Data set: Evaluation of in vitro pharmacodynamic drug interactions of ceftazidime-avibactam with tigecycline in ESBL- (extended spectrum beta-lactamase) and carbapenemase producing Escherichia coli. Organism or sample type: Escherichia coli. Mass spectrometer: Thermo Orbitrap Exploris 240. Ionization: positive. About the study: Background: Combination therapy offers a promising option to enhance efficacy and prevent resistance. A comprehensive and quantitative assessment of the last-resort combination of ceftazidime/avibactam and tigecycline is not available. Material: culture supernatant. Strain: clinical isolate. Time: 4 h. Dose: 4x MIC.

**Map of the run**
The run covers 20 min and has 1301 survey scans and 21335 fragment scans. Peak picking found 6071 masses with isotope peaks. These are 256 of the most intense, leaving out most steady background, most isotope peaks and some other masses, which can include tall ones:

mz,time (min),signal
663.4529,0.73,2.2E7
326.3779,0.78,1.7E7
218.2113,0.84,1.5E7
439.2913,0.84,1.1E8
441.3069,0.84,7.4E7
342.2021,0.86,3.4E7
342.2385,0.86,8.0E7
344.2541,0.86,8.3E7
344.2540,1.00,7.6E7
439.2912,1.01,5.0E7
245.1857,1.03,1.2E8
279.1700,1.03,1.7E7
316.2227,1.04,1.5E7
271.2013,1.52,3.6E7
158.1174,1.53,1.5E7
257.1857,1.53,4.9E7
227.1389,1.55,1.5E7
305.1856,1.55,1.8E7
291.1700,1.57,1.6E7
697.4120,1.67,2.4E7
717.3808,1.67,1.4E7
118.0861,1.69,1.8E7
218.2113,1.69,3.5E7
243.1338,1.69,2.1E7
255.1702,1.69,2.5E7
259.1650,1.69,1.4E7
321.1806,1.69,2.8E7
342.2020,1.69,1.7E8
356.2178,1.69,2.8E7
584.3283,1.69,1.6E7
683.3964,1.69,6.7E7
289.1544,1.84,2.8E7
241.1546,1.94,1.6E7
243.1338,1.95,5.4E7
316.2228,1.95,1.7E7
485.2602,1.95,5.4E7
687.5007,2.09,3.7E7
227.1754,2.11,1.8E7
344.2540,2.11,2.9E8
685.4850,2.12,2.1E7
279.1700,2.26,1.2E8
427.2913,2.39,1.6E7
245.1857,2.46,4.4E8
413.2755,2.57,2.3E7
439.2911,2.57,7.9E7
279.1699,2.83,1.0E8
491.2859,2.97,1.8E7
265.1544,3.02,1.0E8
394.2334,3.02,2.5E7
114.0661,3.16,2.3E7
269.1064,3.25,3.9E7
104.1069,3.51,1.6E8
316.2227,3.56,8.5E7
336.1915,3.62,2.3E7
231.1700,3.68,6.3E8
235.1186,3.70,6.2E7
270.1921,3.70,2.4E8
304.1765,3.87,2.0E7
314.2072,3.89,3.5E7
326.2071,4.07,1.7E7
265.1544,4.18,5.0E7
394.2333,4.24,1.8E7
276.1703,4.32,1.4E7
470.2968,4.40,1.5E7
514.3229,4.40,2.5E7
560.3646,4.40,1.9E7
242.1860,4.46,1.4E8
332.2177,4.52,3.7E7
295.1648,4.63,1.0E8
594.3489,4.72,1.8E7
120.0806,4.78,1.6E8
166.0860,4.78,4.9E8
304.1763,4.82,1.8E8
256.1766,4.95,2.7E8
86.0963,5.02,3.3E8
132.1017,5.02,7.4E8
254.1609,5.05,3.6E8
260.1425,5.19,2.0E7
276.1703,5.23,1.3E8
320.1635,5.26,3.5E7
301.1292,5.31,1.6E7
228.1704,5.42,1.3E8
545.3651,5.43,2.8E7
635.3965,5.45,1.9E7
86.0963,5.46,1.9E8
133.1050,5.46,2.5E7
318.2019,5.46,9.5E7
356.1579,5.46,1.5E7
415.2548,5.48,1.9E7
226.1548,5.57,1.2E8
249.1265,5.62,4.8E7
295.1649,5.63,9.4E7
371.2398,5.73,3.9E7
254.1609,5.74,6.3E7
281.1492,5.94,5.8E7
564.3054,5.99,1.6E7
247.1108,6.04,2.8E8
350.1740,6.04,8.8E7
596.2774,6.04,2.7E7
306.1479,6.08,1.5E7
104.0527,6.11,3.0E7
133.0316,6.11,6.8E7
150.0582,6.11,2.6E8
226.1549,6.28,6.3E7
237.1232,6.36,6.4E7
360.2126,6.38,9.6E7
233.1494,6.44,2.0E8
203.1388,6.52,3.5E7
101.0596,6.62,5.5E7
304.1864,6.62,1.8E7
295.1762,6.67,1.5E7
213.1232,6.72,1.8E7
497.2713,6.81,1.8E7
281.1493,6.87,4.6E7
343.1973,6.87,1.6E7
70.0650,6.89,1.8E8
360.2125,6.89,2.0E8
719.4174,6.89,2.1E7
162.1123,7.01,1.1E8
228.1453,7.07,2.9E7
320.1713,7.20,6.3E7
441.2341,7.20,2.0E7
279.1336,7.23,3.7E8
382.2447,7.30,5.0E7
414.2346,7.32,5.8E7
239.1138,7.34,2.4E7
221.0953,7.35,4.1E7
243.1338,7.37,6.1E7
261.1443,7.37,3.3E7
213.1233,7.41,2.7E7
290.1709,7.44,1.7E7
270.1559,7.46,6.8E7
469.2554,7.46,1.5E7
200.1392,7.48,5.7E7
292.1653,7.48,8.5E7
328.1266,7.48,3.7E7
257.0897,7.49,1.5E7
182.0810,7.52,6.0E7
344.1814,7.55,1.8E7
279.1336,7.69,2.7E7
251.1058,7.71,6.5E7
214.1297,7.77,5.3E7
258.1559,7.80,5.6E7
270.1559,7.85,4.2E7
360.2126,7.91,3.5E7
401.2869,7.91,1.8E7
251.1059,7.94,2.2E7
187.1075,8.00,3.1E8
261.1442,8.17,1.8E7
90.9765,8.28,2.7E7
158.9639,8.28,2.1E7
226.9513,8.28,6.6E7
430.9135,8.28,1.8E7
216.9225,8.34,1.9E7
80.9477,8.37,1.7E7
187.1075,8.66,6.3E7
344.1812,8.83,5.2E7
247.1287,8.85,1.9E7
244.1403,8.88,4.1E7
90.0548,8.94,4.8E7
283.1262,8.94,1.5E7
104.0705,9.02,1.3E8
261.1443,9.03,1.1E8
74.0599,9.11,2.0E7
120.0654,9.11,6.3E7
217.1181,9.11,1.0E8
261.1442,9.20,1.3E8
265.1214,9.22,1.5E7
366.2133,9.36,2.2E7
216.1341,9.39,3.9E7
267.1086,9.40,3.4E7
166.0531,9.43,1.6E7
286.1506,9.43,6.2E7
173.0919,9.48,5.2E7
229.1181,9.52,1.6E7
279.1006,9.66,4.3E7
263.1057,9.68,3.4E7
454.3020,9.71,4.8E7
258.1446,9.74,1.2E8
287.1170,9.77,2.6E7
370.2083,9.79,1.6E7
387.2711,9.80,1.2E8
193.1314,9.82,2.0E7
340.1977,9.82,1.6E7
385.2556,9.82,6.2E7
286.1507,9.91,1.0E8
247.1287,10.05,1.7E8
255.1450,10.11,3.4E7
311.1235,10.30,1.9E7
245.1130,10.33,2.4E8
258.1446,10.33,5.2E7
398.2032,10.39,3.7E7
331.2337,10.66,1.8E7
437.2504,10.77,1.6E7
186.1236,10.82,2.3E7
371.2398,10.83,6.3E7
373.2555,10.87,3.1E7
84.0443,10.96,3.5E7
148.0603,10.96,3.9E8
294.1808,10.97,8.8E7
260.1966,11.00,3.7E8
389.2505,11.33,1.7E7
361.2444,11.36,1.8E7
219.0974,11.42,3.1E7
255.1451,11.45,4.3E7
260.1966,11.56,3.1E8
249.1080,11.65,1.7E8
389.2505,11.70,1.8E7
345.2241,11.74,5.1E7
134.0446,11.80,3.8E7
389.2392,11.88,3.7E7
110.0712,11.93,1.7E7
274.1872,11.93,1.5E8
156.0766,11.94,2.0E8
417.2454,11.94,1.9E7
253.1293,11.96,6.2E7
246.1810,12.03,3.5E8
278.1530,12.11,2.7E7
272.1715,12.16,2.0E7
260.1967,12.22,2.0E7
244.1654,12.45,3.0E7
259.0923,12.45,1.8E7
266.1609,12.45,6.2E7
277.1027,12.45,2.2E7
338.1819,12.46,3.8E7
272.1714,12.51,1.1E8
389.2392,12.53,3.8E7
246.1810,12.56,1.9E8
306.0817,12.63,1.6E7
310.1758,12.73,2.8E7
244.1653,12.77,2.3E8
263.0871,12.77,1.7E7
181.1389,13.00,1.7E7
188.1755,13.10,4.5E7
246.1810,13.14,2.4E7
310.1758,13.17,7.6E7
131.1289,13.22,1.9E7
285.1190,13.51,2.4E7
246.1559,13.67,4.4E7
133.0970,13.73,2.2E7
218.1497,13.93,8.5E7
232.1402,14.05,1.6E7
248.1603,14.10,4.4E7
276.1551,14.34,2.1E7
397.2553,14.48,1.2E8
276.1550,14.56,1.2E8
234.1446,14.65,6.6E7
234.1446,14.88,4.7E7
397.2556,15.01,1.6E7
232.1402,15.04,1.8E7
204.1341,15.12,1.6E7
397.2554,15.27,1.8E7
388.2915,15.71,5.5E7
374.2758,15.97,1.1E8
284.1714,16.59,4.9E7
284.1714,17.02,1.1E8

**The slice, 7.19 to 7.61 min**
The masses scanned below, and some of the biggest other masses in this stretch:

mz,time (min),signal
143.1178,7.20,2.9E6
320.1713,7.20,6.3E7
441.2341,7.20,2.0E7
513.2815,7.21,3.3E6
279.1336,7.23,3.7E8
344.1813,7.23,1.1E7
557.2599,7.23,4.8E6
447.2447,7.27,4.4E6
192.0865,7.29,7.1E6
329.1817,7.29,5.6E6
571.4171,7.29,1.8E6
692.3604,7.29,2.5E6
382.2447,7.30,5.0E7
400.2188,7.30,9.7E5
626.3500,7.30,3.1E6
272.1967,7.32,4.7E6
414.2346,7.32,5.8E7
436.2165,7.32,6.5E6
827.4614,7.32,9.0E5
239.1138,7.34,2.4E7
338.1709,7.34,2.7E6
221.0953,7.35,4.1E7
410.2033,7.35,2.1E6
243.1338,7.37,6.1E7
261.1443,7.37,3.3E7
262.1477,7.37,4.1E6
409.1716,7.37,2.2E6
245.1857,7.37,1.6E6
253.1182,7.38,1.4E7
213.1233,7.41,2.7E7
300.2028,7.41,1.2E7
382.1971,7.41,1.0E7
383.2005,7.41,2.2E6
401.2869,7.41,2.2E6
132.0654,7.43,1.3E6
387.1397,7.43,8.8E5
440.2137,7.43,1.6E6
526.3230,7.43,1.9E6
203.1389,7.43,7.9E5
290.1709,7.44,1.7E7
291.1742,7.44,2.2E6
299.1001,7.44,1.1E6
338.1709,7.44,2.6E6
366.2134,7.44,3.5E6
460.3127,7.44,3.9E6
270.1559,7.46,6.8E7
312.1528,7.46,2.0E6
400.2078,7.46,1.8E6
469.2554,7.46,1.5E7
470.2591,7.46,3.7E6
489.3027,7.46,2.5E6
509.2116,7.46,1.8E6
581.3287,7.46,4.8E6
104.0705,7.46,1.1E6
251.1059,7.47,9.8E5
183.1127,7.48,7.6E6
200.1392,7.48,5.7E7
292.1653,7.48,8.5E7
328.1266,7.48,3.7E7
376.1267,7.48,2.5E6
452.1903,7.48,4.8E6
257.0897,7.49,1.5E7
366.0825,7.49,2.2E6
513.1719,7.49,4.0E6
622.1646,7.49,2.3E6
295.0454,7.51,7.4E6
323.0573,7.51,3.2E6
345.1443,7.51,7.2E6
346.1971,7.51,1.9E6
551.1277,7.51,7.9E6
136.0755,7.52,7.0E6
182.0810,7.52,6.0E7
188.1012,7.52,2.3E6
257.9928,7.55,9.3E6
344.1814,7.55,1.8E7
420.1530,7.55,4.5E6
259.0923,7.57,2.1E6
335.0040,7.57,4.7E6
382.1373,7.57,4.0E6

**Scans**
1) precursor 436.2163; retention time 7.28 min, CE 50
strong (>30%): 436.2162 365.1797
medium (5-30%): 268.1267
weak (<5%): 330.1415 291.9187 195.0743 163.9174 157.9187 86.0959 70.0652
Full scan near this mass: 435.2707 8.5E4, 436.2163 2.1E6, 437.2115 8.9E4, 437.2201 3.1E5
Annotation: Assigned product ions: 365.1797 C15H26N4NaO5+, 268.1267 C10H19N3NaO4+. Ion C18H31N5NaO6+, likely [M+Na]+ of C18H31N5O6; structure open. Estimated probability 0.97.
Candidates for C18H31N5O6 [M+Na]+, with the chance of each: CC(N)C(=O)NC(C(=O)NCC(=O)N1CCCC1C(=O)NC(C)C(=O)O)C(C)C (43%); other (57%)

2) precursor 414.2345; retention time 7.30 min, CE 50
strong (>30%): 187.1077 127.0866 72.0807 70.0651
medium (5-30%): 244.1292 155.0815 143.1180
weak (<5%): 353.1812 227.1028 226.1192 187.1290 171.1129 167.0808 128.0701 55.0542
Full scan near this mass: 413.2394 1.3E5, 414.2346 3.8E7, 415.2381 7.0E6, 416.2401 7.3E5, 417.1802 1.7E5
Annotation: Comes out with scan 1, and the two masses fit one molecule, C18H31N5O6, as [M+Na]+ there and [M+H]+ here. Assigned ions: 187.1077 C8H15N2O3+, 127.0866 C6H11N2O+, 72.0807 C4H10N+, 70.0651 C4H8N+. [M+H]+ of C18H31N5O6; a weak lead is CC(N)C(=O)NC(C(=O)NCC(=O)N1CCCC1C(=O)NC(C)C(=O)O)C(C)C or something close to it. Estimated probability 0.51. Likely class: Polypeptides.
Candidates for C18H31N5O6 [M+H]+, with the chance of each: CC(N)C(=O)NC(C(=O)NCC(=O)N1CCCC1C(=O)NC(C)C(=O)O)C(C)C (39%); CC(NC(=O)C1CCCN1C(=O)CNC(=O)C(C)NC(=O)C(N)C(C)C)C(=O)O (in silico) (3%); other (58%)

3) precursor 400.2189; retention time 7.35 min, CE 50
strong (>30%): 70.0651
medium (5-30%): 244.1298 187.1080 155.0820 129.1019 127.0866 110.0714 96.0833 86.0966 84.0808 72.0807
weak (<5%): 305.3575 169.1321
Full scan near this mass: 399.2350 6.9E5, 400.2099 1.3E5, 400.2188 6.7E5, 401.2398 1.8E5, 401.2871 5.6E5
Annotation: Tentative composition C17H30N5O6+. Estimated probability 0.87.

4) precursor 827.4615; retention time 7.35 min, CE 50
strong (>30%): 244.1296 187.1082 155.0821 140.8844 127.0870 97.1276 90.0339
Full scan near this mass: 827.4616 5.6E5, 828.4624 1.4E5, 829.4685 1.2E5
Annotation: Ion C36H63N10O12+, likely [2M+H]+ of C18H31N5O6; structure open. Another ion of the same compound would help confirm this. Estimated probability 0.77.

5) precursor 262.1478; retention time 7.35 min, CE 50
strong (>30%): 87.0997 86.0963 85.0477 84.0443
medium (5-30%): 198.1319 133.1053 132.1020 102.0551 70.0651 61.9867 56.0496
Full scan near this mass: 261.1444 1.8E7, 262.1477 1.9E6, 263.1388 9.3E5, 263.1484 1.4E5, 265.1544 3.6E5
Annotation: [M+H]+ of C11H20N2O5; a weak lead is gamma-Glutamylleucine, CC(C)CC(NC(=O)CCC(N)C(=O)O)C(=O)O or something close to it. Estimated probability 0.61. Likely class: Carboxylic acids and derivatives. What was isolated is the M+1 isotope of that ion.

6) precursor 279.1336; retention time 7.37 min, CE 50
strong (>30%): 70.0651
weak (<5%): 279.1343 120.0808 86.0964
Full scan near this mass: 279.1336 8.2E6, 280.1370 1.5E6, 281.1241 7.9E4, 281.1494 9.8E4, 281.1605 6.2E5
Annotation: Tentative composition C14H19N2O4+. Estimated probability 0.82. Likely class: Carboxylic acids and derivatives.
Candidates for C14H18N2O4 [M+H]+, with the chance of each: prolyltyrosine, O=C(O)C(Cc1ccc(O)cc1)NC(=O)C1CCCN1 (44%); other (56%)

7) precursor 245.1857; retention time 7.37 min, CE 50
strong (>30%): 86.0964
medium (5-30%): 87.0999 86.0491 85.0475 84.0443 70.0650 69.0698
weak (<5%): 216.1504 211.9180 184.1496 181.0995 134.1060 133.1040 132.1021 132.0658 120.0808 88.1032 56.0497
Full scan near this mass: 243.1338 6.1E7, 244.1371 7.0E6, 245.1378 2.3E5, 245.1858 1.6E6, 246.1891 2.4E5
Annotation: Assigned product ions: 86.0964 C5H12N+, 84.0443 C4H6NO+. [M+H]+ of C12H24N2O3; probably Leucylleucine, CC(C)CC(N)C(=O)NC(CC(C)C)C(=O)O or a near isomer. Estimated probability 0.78. Likely class: Carboxylic acids and derivatives.
Candidates for C12H24N2O3 [M+H]+, with the chance of each: Leucylleucine, CC(C)CC(N)C(=O)NC(CC(C)C)C(=O)O (22%); H-Leu-Ile-OH, CCC(C)C(NC(=O)C(N)CC(C)C)C(=O)O (11%); H-Ile-Leu-OH, CCC(C)C(N)C(=O)NC(CC(C)C)C(=O)O (6%); Isoleucylisoleucine, CCC(C)C(N)C(=O)NC(C(=O)O)C(C)CC (3%); other (58%)

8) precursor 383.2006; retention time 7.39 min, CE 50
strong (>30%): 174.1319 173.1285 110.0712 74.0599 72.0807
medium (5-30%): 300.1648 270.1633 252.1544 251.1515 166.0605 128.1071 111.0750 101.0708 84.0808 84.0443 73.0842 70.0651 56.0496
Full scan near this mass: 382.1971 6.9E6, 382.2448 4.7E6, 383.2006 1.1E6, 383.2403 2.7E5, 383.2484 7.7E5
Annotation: Ion C18H28N3O6+, likely [M+H]+ of C18H27N3O6; structure open. What was isolated is the M+1 isotope of that ion. Estimated probability 0.93.

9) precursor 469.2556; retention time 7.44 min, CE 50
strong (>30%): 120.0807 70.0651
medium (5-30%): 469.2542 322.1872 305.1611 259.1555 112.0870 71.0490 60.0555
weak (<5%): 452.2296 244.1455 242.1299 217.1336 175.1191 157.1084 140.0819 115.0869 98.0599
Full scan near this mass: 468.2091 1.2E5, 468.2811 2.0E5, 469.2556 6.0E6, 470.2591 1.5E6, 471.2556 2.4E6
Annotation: [M+H]+ of C24H32N6O4; probably Arg-Phe-Phe, NC(N)=NCCCC(N)C(=O)NC(Cc1ccccc1)C(=O)NC(Cc1ccccc1)C(=O)O or a near isomer. Estimated probability 0.71.

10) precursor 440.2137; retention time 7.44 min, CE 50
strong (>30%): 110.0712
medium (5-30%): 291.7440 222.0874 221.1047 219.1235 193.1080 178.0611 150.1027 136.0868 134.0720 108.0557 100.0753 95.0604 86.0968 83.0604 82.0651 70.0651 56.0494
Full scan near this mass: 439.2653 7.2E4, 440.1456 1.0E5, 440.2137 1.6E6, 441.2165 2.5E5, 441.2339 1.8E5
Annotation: Tentative composition C19H30N5O7+. Estimated probability 0.53.

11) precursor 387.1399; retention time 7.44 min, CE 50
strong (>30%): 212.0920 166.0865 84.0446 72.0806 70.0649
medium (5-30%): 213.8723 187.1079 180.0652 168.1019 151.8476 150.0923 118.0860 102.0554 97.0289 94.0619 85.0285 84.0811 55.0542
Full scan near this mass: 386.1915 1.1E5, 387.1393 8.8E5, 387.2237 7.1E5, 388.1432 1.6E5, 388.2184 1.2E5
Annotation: Tentative composition C16H23N2O9+. This scan alone may not settle the call. Estimated probability 0.81.

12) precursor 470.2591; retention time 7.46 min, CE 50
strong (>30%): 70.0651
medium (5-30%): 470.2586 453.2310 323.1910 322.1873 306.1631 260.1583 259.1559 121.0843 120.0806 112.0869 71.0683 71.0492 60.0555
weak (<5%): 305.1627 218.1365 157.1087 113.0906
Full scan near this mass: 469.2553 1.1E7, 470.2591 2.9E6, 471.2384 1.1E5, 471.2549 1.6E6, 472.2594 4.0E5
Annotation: [M+H]+ of C24H32N6O4; a weak lead is Arg-Phe-Phe, NC(N)=NCCCC(N)C(=O)NC(Cc1ccccc1)C(=O)NC(Cc1ccccc1)C(=O)O or something close to it. What was isolated is the M+1 isotope of that ion. Estimated probability 0.65.

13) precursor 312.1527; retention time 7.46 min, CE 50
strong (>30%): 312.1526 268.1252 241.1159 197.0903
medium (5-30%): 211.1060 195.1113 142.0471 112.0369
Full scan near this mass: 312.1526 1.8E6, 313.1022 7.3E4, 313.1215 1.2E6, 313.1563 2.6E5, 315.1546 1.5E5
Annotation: Assigned ions: 241.1159 C9H18N2NaO4+, 197.0903 C7H14N2NaO3+, 195.1113 C8H16N2NaO2+, 112.0369 C3H7NNaO2+. Ion C12H23N3NaO5+, likely [M+Na]+ of C12H23N3O5; structure open. Estimated probability 1.00.
Candidates for C12H23N3O5 [M+Na]+, with the chance of each: Thr-Val-Ala, CC(NC(=O)C(NC(=O)C(N)C(C)O)C(C)C)C(=O)O (45%); other (55%)

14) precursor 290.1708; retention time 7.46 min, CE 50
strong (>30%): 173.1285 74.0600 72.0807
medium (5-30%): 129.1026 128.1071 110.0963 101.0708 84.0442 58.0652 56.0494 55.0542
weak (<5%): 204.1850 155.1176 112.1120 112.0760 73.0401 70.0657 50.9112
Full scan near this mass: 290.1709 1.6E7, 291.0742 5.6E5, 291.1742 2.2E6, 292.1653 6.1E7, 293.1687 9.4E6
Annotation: Appears at about the same time as scan 13, and the two masses fit one molecule, C12H23N3O5, as [M+Na]+ there and [M+H]+ here. Fragments: 173.1285 C8H17N2O2+, 128.1071 C7H14NO+, 101.0708 C4H9N2O+, 74.0600 C3H8NO+, 72.0807 C4H10N+, 56.0494 C3H6N+. [M+H]+ of C12H23N3O5; a weak lead is Thr-Val-Ala, CC(NC(=O)C(NC(=O)C(N)C(C)O)C(C)C)C(=O)O or something close to it. Estimated probability 0.61.

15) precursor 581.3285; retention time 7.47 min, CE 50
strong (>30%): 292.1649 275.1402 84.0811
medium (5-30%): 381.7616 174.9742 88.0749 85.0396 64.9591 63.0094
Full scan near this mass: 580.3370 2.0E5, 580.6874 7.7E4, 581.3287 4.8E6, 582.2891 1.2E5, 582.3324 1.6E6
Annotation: Small ions: 85.0396 C3H5N2O+, 84.0811 C5H10N+. Commonly read as 84.0811 (lysine or pipecolate immonium), though other structures fit.

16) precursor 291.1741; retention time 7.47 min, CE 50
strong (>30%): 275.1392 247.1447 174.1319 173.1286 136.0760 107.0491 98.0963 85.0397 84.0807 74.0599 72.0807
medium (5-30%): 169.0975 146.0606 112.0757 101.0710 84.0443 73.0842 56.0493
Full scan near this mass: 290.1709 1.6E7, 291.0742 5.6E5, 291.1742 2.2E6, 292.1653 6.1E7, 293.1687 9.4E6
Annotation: The ion is C12H24N3O5+. What was isolated is the M+1 isotope of that ion. Estimated probability 0.98.

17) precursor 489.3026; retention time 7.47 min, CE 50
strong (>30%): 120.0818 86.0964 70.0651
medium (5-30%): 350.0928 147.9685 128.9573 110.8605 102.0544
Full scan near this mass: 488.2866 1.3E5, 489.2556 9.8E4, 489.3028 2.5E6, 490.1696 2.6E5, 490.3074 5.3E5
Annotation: Small ions: 86.0964 C5H12N+, 70.0651 C4H8N+. Commonly read as 86.0964 (leucine or isoleucine immonium), 70.0651 (proline immonium), though other structures fit.

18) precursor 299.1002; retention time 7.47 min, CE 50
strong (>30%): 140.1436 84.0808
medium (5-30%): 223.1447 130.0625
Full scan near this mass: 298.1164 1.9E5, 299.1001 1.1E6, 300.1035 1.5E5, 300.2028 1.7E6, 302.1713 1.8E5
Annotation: [M+K]+ of C11H20N2O5; a weak lead is gamma-Glutamylleucine, CC(C)CC(NC(=O)CCC(N)C(=O)O)C(=O)O or something close to it. Estimated probability 0.51. Likely class: Carboxylic acids and derivatives. Another ion of the same compound would help confirm this.

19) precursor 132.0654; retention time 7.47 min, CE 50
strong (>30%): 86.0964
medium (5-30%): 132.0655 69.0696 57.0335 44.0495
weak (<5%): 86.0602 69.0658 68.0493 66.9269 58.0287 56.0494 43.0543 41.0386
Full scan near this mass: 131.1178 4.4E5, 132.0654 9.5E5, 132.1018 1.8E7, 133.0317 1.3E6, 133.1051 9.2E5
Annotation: Fragments: 57.0335 C3H5O+, 44.0495 C2H6N+. The ion is C5H10NO3+. Some main peaks are unassigned, so the spectrum may be mixed. The spectrum may be mixed.

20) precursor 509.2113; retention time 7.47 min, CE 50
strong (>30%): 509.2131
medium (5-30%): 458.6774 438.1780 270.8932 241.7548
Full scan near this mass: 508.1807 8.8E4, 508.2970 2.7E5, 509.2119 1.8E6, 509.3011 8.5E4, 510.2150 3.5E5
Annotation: Tentative composition C23H30N6NaO6+. This scan alone may not settle the call.

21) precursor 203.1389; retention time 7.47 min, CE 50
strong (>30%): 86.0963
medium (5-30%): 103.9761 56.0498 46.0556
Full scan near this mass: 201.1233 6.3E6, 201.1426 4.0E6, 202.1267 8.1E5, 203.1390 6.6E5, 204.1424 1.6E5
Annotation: Fragments: 86.0963 C5H12N+, 56.0498 C3H6N+. Ion C9H19N2O3+, likely [M+H]+ of C9H18N2O3; structure open. Estimated probability 0.71. Likely class: Carboxylic acids and derivatives.

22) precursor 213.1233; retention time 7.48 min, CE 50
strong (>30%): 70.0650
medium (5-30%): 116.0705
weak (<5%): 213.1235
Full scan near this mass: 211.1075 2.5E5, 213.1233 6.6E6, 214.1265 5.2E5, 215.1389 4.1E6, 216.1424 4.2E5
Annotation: [M+H]+ of C10H16N2O3; a weak lead is Pro-Pro, O=C(O)C1CCCN1C(=O)C1CCCN1 or something close to it. Estimated probability 0.60. Likely class: Carboxylic acids and derivatives.

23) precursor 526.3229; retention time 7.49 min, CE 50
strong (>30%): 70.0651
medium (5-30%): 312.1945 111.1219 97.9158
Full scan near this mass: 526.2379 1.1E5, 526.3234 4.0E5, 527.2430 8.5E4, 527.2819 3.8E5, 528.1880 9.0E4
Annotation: Ion C25H44N5O7+, likely [M+H]+ of C25H43N5O7; structure open. This scan alone may not settle the call. Estimated probability 0.93.

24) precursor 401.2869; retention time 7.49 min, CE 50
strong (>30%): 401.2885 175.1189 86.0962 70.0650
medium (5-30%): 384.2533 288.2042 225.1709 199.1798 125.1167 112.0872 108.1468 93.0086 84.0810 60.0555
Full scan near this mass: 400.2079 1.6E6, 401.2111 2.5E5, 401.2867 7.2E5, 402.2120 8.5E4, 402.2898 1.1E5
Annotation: [M+H]+ of C18H36N6O4; a weak lead is Arg-Ile-Ile, CCC(C)C(NC(=O)C(NC(=O)C(N)CCCN=C(N)N)C(C)CC)C(=O)O or something close to it. Estimated probability 0.52. Likely class: Polypeptides.
Candidates for C18H36N6O4 [M+H]+, with the chance of each: Arg-Ile-Ile, CCC(C)C(NC(=O)C(NC(=O)C(N)CCCN=C(N)N)C(C)CC)C(=O)O (10%); Arg-Leu-Leu, CC(C)CC(NC(=O)C(CC(C)C)NC(=O)C(N)CCCN=C(N)N)C(=O)O (5%); Arg-Leu-Ile, CCC(C)C(NC(=O)C(CC(C)C)NC(=O)C(N)CCCN=C(N)N)C(=O)O (4%); other (81%)

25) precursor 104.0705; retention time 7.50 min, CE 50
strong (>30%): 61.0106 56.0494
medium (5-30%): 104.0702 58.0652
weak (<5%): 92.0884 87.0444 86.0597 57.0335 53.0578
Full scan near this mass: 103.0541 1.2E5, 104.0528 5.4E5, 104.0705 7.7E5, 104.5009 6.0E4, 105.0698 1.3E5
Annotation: Peaks explained: 86.0597 C4H8NO+, 58.0652 C3H8N+, 56.0494 C3H6N+. Ion C4H10NO2+, likely [M+H]+ of C4H9NO2; structure open. Some main peaks are unassigned, so the spectrum may be mixed.

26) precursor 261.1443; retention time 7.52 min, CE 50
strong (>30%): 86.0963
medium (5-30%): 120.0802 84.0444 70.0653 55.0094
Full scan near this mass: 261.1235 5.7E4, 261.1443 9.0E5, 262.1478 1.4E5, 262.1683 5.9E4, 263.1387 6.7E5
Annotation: [M+H]+ of C11H20N2O5; a weak lead is Isoleucylglutamate, CCC(C)C(N)C(=O)NC(CCC(=O)O)C(=O)O or something close to it. Estimated probability 0.69. Likely class: Carboxylic acids and derivatives.
Candidates for C11H20N2O5 [M+H]+, with the chance of each: Isoleucylglutamate, CCC(C)C(N)C(=O)NC(CCC(=O)O)C(=O)O (7%); gamma-Glutamylleucine, CC(C)CC(NC(=O)CCC(N)C(=O)O)C(=O)O (3%); other (90%)

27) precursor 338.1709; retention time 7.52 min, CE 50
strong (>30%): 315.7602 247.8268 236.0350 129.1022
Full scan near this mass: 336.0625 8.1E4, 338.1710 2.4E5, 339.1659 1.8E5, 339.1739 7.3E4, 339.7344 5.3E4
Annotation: Tentative composition C16H24N3O5+. This scan alone may not settle the call. Some main peaks are unassigned, so the spectrum may be mixed.

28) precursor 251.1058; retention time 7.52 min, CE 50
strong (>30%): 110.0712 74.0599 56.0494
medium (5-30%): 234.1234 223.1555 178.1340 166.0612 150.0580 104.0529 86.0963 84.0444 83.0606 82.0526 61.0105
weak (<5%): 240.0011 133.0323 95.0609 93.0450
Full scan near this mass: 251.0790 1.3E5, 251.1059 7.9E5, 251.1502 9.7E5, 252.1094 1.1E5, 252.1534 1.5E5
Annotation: Assigned product ions: 74.0599 C3H8NO+, 61.0105 C2H5S+, 56.0494 C3H6N+. [M+H]+ of C9H18N2O4S; probably Thr-Met, CSCCC(NC(=O)C(N)C(C)O)C(=O)O or a near isomer. Estimated probability 0.73. Likely class: Carboxylic acids and derivatives. The spectrum may be mixed.

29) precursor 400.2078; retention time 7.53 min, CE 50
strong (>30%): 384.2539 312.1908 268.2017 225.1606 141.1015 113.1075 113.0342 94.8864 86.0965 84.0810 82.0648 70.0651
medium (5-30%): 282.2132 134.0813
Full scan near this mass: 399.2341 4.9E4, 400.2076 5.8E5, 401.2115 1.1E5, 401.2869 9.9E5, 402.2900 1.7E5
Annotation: Tentative composition C18H30N3O7+. Another ion of the same compound would help confirm this. Estimated probability 0.78.

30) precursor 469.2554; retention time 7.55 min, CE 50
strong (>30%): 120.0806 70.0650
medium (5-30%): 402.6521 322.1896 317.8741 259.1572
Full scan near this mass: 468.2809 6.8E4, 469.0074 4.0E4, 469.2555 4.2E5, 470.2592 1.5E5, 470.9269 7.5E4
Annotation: Assigned ions: 120.0806 C8H10N+, 70.0650 C4H8N+. [M+H]+ of C24H32N6O4; a weak lead is Arg-Phe-Phe, NC(N)=NCCCC(N)C(=O)NC(Cc1ccccc1)C(=O)NC(Cc1ccccc1)C(=O)O or something close to it. Estimated probability 0.52. Likely class: Polypeptides.
Candidates for C24H32N6O4 [M+H]+, with the chance of each: Arg-Phe-Phe, NC(N)=NCCCC(N)C(=O)NC(Cc1ccccc1)C(=O)NC(Cc1ccccc1)C(=O)O (41%); Phe-Arg-Phe, NC(N)=NCCCC(NC(=O)C(N)Cc1ccccc1)C(=O)NC(Cc1ccccc1)C(=O)O (5%); other (54%)

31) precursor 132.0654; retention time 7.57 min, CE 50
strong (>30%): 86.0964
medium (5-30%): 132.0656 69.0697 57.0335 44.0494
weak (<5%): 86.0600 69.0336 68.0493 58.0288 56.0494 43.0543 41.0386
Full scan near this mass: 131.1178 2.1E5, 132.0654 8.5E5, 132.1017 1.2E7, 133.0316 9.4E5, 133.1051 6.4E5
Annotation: The ion is C5H10NO3+. Some main peaks are unassigned, so the spectrum may be mixed. The spectrum may be mixed.

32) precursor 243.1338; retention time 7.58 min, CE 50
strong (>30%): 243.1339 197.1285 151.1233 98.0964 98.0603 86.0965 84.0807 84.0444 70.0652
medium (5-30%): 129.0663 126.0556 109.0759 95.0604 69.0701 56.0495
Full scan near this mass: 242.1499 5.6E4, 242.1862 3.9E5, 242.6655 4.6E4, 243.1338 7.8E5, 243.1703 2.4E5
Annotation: Appears at about the same time as scan 26, and together they fit one molecule, C11H20N2O5, as [M+H]+ there and [M+H-H2O]+ here. That would make the ion C11H19N2O4+.

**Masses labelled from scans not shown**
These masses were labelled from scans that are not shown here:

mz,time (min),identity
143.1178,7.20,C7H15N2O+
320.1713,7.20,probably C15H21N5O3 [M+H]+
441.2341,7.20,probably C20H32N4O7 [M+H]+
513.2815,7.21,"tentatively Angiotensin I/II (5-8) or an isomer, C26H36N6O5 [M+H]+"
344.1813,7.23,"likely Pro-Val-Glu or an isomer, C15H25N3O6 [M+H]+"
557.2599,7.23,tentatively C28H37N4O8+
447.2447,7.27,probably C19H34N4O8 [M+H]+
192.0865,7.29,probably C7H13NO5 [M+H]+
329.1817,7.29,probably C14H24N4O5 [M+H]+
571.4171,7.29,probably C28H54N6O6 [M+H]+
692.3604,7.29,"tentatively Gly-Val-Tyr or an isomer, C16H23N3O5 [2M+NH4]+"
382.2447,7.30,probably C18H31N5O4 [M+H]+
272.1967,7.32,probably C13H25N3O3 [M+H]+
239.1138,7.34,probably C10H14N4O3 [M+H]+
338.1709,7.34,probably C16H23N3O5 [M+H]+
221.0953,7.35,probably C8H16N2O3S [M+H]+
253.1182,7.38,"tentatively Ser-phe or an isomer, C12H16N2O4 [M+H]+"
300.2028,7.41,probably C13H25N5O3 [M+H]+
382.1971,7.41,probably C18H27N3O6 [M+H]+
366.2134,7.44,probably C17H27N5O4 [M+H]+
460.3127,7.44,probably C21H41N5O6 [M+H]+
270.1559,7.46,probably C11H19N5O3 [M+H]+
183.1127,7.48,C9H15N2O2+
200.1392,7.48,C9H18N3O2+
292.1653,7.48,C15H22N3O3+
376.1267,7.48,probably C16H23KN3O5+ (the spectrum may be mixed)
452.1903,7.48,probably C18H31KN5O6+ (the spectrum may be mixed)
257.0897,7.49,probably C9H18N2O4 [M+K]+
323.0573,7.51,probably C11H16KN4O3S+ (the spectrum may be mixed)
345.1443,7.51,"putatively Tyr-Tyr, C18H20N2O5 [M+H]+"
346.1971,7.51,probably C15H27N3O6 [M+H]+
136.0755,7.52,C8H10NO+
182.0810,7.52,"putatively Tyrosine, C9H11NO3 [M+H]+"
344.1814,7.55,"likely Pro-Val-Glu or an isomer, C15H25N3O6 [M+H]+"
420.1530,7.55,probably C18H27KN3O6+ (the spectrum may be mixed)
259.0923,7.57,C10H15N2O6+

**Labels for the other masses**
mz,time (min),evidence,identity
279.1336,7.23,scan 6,tentatively C14H19N2O4+
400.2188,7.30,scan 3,tentatively C17H30N5O6+
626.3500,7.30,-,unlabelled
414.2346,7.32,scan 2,"tentatively CC(N)C(=O)NC(C(=O)NCC(=O)N1CCCC1C(=O)NC(C)C(=O)O)C(C)C or an isomer, C18H31N5O6 [M+H]+"
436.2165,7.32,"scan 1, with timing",probably [M+Na]+ of the molecule that gives 414.2346 (C18H31N5O6)
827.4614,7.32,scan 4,probably C18H31N5O6 [2M+H]+
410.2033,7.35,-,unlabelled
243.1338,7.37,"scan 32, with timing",probably [M+H-H2O]+ of the molecule that gives 261.1443 (tentatively Isoleucylglutamate or an isomer)
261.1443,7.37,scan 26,"tentatively Isoleucylglutamate or an isomer, C11H20N2O5 [M+H]+"
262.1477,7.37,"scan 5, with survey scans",probably an isotope peak of 261.1443
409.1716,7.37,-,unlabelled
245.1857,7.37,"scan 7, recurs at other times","likely Leucylleucine or an isomer, C12H24N2O3 [M+H]+ (perhaps background, or a peak's tail)"
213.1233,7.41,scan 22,"tentatively Pro-Pro or an isomer, C10H16N2O3 [M+H]+"
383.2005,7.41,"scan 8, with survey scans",probably an isotope peak of 382.1971
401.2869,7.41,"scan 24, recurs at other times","tentatively Arg-Ile-Ile or an isomer, C18H36N6O4 [M+H]+ (perhaps background, or a peak's tail)"
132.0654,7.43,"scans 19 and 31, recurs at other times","probably C5H10NO3+ (the spectrum may be mixed) (perhaps background, or a peak's tail)"
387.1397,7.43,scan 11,tentatively C16H23N2O9+
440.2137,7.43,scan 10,tentatively C19H30N5O7+
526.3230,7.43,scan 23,probably C25H43N5O7 [M+H]+
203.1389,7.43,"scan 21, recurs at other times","probably C9H18N2O3 [M+H]+ (perhaps background, or a peak's tail)"
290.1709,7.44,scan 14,"tentatively Thr-Val-Ala or an isomer, C12H23N3O5 [M+H]+"
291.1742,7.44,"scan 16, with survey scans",probably an isotope peak of 290.1709
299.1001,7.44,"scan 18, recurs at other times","tentatively gamma-Glutamylleucine or an isomer, C11H20N2O5 [M+K]+ (perhaps background, or a peak's tail)"
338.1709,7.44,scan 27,tentatively C16H24N3O5+ (the spectrum may be mixed)
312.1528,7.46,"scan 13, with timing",probably [M+Na]+ of the molecule that gives 290.1709 (tentatively Thr-Val-Ala or an isomer)
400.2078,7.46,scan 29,tentatively C18H30N3O7+
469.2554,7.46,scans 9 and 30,"likely Arg-Phe-Phe or an isomer, C24H32N6O4 [M+H]+"
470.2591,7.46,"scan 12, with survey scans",probably an isotope peak of 469.2554
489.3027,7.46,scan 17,unlabelled
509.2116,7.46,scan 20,tentatively C23H30N6NaO6+
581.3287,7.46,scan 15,unlabelled
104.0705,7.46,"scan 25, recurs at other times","probably C4H9NO2 [M+H]+ (the spectrum may be mixed) (perhaps background, or a peak's tail)"
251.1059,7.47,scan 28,"likely Thr-Met or an isomer, C9H18N2O4S [M+H]+ (the spectrum may be mixed)"
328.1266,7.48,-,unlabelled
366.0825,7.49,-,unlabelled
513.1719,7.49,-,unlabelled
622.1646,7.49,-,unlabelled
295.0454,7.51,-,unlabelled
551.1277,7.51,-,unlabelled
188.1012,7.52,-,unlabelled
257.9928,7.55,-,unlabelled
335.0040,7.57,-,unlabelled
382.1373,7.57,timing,probably [M+K]+ of the molecule that gives 344.1814 (likely Pro-Val-Glu or an isomer)

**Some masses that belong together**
- At 7.32 min, 2 masses probably come from one molecule, tentatively CC(N)C(=O)NC(C(=O)NCC(=O)N1CCCC1C(=O)NC(C)C(=O)O)C(C)C or an isomer (C18H31N5O6): 414.2346 [M+H]+ and 436.2165 [M+Na]+.
- At 7.37 min, 2 masses probably come from one molecule, tentatively Isoleucylglutamate or an isomer (C11H20N2O5): 261.1443 [M+H]+ and 243.1338 [M+H-H2O]+.
- At 7.44 min, 2 masses probably come from one molecule, tentatively Thr-Val-Ala or an isomer (C12H23N3O5): 290.1709 [M+H]+ and 312.1528 [M+Na]+.
- At 7.55 min, 2 masses probably come from one molecule, likely Pro-Val-Glu or an isomer (C15H25N3O6): 344.1814 [M+H]+ and 382.1373 [M+K]+.